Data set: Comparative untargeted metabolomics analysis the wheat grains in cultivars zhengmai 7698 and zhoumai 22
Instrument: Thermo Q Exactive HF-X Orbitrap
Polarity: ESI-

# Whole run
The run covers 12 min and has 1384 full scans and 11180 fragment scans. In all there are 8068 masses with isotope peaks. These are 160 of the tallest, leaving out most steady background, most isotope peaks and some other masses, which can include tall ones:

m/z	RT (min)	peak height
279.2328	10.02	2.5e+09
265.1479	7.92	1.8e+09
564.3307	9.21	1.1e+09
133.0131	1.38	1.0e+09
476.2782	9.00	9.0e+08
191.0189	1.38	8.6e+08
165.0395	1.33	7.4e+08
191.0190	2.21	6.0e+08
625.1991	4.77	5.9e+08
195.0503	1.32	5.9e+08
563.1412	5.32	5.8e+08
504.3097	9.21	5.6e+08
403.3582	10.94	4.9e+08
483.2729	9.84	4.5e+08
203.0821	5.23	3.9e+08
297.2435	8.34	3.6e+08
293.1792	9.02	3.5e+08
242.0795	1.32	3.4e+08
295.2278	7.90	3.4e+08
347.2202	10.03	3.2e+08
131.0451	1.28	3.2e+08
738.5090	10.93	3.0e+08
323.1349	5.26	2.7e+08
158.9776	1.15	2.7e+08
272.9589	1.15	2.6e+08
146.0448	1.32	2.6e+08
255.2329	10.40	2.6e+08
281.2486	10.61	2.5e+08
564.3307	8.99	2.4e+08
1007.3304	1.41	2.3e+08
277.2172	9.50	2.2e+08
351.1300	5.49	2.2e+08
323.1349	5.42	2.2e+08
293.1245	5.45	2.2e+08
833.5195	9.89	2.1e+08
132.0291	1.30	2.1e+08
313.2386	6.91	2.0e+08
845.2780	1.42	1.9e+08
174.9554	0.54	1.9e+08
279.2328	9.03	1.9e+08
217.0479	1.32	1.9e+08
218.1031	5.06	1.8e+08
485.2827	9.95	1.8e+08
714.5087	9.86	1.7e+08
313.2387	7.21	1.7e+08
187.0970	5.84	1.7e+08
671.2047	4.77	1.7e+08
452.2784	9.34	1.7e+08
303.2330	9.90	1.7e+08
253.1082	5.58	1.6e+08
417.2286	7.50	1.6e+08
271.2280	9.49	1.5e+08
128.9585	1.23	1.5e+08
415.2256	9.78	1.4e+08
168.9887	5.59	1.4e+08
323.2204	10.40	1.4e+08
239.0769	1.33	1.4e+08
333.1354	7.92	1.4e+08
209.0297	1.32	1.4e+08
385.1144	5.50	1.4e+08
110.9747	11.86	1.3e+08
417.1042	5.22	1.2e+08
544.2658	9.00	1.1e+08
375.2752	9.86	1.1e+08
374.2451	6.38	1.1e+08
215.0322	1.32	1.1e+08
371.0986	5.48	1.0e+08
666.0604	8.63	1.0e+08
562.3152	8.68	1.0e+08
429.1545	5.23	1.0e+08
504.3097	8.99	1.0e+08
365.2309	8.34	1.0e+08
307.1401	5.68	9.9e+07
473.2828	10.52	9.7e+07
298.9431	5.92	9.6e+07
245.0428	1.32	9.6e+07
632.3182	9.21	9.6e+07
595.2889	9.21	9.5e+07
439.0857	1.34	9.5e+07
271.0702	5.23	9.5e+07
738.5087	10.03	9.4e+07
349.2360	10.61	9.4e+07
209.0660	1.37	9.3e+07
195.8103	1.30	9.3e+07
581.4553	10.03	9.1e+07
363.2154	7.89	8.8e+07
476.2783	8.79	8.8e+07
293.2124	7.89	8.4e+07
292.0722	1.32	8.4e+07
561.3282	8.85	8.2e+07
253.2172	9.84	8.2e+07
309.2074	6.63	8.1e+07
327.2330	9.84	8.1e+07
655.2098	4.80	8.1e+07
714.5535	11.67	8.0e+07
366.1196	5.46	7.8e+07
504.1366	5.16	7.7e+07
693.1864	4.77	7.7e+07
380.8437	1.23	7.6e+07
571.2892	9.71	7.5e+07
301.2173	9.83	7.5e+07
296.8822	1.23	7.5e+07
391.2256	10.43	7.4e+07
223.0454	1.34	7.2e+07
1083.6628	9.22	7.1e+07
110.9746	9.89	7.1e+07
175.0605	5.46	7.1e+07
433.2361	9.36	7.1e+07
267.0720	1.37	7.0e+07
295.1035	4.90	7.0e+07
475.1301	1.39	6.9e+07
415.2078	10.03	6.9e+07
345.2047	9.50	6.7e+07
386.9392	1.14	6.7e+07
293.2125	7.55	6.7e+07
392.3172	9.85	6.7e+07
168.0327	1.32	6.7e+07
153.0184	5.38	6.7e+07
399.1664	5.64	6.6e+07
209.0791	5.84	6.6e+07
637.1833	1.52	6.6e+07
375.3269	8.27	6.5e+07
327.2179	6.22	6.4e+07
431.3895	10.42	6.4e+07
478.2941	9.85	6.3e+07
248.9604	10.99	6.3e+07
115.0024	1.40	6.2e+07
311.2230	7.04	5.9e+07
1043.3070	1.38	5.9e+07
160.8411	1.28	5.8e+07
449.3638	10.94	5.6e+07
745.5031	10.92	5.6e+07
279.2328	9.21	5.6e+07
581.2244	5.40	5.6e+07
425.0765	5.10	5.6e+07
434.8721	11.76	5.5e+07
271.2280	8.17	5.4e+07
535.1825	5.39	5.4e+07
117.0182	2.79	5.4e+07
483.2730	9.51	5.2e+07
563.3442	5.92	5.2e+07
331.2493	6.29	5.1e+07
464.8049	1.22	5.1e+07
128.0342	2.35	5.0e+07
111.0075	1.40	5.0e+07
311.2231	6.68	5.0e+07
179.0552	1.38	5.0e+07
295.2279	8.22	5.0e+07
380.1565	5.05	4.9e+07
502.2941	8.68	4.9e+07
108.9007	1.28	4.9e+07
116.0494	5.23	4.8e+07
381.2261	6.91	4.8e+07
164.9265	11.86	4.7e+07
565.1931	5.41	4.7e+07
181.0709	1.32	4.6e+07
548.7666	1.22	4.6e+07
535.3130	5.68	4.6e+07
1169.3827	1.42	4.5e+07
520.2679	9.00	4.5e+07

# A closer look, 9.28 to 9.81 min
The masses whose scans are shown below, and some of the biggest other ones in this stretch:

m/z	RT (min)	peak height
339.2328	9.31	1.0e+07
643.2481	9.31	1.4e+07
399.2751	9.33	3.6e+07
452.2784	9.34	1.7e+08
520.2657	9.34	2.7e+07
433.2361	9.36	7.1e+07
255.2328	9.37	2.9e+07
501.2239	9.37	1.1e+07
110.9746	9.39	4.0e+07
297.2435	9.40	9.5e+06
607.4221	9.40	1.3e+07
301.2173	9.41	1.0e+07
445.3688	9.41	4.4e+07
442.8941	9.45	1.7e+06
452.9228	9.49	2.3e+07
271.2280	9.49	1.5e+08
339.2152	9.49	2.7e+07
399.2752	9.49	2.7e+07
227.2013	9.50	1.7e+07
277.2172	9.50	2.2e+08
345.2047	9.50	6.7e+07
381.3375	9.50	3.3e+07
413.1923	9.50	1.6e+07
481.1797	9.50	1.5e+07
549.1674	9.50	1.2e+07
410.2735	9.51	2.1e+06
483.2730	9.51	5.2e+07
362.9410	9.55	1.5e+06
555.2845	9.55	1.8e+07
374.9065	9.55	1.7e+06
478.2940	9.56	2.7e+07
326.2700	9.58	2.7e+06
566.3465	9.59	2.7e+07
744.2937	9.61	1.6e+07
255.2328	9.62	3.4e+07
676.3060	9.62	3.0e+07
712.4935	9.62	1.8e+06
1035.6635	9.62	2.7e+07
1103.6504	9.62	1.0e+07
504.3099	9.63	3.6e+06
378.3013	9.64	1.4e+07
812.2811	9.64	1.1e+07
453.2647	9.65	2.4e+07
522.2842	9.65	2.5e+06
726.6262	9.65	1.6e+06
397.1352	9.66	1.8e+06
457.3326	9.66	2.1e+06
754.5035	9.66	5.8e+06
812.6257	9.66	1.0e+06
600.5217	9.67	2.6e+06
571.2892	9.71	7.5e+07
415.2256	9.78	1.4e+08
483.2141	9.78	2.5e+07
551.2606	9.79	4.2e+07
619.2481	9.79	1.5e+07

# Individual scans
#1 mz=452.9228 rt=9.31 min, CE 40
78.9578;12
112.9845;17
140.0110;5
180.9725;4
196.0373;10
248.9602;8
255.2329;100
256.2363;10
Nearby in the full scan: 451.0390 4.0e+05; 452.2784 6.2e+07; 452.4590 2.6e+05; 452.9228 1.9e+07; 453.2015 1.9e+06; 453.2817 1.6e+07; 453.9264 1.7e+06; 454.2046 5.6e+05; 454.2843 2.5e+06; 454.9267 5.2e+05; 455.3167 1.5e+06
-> Likely inorganic or metal-containing ion. A better scan would help confirm this. The spectrum may be mixed.

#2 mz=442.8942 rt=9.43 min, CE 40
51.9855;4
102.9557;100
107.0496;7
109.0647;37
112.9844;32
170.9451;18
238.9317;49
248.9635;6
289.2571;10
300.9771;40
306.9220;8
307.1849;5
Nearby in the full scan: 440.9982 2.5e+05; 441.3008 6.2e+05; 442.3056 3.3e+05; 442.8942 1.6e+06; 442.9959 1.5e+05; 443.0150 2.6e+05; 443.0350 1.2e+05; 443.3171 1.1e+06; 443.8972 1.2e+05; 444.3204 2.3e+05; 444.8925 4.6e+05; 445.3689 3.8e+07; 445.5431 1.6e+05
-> Likely inorganic or metal-containing ion. The spectrum may be mixed.

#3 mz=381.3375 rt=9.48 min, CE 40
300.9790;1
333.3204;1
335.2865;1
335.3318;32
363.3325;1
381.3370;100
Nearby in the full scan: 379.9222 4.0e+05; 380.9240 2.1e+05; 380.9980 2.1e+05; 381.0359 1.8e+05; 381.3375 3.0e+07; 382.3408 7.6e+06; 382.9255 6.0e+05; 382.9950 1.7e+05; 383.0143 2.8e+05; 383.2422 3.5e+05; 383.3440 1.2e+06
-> Composition C24H45O3-; not identified further. A better scan would help confirm this.

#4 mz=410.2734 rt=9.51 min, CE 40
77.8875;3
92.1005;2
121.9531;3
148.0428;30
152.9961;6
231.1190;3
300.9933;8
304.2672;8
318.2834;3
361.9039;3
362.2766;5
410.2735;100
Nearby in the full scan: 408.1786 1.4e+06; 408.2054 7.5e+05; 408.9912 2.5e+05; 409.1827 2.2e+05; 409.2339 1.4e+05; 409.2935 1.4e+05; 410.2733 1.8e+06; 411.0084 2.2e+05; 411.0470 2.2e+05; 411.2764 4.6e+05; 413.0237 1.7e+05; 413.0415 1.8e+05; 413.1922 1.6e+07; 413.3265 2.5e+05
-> Tentative formulas, best first: C23H40NO3S- 0.15.

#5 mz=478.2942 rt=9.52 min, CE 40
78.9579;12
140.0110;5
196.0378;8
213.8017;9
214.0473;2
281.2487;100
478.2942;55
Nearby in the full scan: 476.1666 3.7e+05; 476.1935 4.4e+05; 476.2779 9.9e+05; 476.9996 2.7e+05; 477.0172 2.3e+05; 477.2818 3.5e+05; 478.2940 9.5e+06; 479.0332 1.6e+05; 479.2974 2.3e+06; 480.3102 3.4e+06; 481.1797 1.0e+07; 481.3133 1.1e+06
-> [M-H]- of LPE 18:1, C23H46NO7P (rule-based lipid annotation).
Peak assignments: 478.2942: C23H45NO7P- (precursor) | 140.0110: C2H7NO4P- | 78.9579: O3P-

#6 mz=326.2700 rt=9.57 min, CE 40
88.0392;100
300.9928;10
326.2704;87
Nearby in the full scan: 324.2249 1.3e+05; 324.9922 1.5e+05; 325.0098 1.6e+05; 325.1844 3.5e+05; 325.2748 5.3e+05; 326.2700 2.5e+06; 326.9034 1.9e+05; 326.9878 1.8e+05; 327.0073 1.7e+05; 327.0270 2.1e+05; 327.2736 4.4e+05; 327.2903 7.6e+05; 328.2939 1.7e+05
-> Tentative formulas, best first: C19H36NO3- 0.84. The first would be C19H37NO3 as [M-H]-.

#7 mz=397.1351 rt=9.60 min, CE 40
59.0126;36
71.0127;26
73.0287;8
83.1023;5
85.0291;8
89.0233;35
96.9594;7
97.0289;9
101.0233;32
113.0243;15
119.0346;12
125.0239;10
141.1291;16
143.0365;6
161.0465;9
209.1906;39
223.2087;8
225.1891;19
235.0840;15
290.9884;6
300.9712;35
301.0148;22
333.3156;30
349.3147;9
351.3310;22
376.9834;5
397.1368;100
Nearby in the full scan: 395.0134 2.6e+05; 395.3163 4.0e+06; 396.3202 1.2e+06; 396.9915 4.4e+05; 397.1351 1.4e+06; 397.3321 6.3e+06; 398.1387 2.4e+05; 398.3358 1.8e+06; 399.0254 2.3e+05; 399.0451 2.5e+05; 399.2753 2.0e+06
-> Ion C15H25O12-, likely [M-H]- of C15H26O12; structure open.
Peak assignments: 397.1368: C15H25O12- (precursor) | 125.0239: C6H5O3- | 119.0346: C4H7O4- | 113.0243: C5H5O3- | 101.0233: C4H5O3- | 97.0289: C5H5O2- | 89.0233: C3H5O3- | 85.0291: C4H5O2- | 73.0287: C3H5O2- | 71.0127: C3H3O2- | 59.0126: C2H3O2-

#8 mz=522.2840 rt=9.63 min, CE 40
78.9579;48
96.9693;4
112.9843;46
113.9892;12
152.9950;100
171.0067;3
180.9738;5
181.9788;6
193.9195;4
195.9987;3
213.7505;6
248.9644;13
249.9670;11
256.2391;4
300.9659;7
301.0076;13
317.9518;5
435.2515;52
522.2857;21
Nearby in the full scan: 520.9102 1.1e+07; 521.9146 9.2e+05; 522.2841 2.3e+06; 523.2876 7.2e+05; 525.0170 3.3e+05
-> Composition C24H45NO9P-; not identified further. Class: Glycerophospholipids.
Peak assignments: 522.2857: C24H45NO9P- (precursor) | 152.9950: C3H6O5P- | 96.9693: H2O4P- | 78.9579: O3P-

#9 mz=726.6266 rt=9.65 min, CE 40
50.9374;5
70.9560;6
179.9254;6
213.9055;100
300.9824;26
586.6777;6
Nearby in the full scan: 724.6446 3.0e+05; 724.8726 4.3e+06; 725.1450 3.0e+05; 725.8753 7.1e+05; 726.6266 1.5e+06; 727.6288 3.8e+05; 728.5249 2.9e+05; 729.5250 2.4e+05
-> Tentative composition C43H84NO7-. Another ion of the same compound would help confirm this. Some main peaks are unassigned, so the spectrum may be mixed.

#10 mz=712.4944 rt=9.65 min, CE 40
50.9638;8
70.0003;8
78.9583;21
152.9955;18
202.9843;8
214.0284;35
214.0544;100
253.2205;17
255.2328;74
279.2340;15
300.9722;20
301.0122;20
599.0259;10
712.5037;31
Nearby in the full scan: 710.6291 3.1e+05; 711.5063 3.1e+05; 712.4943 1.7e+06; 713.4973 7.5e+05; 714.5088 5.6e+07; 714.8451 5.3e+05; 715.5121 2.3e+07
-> Ion C39H71NO8P-, likely [M-H]- of C39H72NO8P; structure open. Class: Glycerophospholipids. A better scan would help confirm this.
Peak assignments: 152.9955: C3H6O5P- | 78.9583: O3P-
Structure candidates for C39H72NO8P [M-H]-, most likely first: CCC=CCC=CCC=CCCCCCCCC(=O)NCCOP(=O)(O)OCC(O)COC(=O)CCCCCCCCCCCCCCC, p=0.33 | not listed, p=0.67

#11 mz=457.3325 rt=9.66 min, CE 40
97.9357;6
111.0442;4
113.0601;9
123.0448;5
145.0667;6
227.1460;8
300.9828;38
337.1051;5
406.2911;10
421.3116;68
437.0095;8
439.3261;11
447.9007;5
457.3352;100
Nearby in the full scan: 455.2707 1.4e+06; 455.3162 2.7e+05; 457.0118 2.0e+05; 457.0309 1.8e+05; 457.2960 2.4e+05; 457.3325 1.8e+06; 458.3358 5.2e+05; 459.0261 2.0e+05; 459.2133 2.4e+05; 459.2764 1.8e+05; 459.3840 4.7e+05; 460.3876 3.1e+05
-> Not annotated.

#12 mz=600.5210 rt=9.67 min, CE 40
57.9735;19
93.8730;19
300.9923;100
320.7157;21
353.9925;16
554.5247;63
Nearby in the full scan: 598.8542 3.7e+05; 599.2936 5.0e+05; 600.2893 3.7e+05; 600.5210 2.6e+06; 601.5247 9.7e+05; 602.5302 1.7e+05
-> Composition C35H70NO6-; not identified further. A better scan would help confirm this. Some main peaks are unassigned, so the spectrum may be mixed.

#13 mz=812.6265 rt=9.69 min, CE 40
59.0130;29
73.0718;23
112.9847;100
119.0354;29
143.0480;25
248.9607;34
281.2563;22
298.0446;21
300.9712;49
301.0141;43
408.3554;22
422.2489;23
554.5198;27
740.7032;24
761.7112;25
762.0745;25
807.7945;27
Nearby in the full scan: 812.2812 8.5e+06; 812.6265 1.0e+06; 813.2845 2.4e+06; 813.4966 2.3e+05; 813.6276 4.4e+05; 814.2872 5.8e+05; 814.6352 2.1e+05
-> Tentative composition C46H86NO10-. Some main peaks are unassigned, so the spectrum may be mixed. The spectrum may be mixed.

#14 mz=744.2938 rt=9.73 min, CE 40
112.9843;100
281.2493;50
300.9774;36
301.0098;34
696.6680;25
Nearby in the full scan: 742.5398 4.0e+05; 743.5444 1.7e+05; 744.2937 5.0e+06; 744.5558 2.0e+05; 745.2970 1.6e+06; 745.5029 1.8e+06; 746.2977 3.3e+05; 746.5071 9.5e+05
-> Not annotated.

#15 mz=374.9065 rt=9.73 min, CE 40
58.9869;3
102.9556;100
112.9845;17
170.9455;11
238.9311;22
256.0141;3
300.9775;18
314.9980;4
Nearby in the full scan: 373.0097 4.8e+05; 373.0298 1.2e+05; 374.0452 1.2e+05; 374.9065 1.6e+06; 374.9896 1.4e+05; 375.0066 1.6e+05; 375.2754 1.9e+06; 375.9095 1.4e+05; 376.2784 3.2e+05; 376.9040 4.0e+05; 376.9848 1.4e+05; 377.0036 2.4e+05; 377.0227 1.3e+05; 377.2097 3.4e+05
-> Likely salt cluster ion: C5H5O10ClNa5-. A better scan would help confirm this. The spectrum may be mixed.

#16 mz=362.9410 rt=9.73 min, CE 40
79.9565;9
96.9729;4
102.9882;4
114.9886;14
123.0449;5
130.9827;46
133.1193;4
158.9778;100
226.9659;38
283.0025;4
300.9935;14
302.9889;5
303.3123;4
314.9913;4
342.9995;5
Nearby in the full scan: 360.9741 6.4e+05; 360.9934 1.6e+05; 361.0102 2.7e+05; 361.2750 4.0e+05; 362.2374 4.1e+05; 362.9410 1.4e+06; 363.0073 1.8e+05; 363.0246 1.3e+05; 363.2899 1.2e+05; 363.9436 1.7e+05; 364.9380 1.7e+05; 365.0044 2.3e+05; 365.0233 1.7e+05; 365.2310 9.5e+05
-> Likely inorganic or metal-containing ion.

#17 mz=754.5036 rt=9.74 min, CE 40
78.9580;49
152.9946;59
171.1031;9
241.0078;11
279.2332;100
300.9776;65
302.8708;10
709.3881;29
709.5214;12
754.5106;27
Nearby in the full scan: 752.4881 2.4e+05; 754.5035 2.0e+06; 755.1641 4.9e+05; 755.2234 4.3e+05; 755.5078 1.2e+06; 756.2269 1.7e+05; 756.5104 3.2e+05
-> Tentative composition C41H73NO9P-.

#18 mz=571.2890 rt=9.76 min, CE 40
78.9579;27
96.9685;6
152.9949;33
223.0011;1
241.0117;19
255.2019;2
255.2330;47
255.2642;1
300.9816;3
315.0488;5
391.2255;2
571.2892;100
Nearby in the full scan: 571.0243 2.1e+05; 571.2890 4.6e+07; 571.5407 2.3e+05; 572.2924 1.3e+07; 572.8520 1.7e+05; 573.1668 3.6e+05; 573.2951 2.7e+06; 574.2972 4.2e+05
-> LPI 16:0, C25H49O12P, [M-H]-; lysophosphatidylinositol by its class-specific fragments.
Peak assignments: 571.2892: C25H48O12P- (precursor) | 152.9949: C3H6O5P- | 96.9685: H2O4P- | 78.9579: O3P-

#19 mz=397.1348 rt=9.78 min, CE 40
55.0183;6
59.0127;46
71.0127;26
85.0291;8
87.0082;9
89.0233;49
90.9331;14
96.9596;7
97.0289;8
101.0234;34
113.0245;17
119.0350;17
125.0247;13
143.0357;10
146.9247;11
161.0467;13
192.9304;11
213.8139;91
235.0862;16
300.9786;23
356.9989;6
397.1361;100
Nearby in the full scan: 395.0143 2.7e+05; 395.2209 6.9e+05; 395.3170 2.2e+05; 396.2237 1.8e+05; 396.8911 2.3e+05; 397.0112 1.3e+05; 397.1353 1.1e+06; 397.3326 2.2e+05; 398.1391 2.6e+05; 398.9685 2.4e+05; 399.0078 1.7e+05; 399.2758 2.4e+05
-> Not annotated.

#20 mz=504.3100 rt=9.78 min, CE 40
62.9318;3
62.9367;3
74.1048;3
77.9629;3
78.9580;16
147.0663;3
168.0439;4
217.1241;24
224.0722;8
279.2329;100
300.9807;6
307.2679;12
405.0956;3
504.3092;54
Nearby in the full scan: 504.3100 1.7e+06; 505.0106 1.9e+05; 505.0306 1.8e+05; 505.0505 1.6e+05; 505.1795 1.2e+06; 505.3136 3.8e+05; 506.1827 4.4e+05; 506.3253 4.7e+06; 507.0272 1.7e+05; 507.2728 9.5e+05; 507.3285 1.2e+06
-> Composition C25H47NO7P-; not identified further. Another ion of the same compound would help confirm this.

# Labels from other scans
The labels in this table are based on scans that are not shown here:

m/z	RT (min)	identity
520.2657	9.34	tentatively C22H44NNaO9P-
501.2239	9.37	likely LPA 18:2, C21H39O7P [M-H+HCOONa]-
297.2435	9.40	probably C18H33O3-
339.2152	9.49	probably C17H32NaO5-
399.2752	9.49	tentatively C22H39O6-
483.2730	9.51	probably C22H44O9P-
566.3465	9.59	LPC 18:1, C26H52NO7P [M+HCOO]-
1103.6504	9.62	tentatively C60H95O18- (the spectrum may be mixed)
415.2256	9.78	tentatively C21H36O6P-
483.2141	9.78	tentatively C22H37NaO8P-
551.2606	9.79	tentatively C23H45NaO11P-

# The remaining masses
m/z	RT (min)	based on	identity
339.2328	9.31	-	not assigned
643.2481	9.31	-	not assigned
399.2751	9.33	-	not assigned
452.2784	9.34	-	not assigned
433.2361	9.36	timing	probably [M-H]- of the molecule that gives 501.2239 (likely LPA 18:2)
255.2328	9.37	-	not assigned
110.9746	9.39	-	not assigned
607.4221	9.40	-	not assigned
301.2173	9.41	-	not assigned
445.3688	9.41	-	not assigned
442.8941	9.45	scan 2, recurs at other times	probably an inorganic or metal-containing ion (perhaps background, or a peak's tail)
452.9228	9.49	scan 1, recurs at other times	probably an inorganic or metal-containing ion (perhaps background, or a peak's tail)
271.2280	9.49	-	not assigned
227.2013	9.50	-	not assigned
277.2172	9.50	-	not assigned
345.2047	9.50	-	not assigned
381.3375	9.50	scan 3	probably C24H45O3-
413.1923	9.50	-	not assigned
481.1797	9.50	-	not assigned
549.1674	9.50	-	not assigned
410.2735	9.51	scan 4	not assigned
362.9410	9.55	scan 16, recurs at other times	probably an inorganic or metal-containing ion (perhaps background, or a peak's tail)
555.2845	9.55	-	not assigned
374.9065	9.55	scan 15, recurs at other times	probably a salt cluster ion (perhaps background, or a peak's tail)
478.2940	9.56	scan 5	LPE 18:1, C23H46NO7P [M-H]-
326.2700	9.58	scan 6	not assigned
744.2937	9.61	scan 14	not assigned
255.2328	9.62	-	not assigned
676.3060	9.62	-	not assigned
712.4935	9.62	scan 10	probably C39H72NO8P [M-H]-
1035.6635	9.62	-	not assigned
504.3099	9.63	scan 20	probably C25H47NO7P-
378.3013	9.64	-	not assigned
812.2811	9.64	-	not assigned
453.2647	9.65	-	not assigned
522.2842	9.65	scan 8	C24H45NO9P-
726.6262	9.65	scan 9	tentatively C43H84NO7- (the spectrum may be mixed)
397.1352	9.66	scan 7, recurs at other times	probably C15H26O12 [M-H]- (perhaps background, or a peak's tail)
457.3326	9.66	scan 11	not assigned
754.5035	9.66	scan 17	tentatively C41H73NO9P-
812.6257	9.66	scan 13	tentatively C46H86NO10- (the spectrum may be mixed)
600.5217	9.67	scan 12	probably C35H70NO6- (the spectrum may be mixed)
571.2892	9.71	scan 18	LPI 16:0, C25H49O12P [M-H]-
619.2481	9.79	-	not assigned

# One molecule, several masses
- At 9.37 min, 2 masses probably come from one molecule, likely LPA 18:2 (C21H39O7P): 501.2239 [M-H+HCOONa]- and 433.2361 [M-H]-.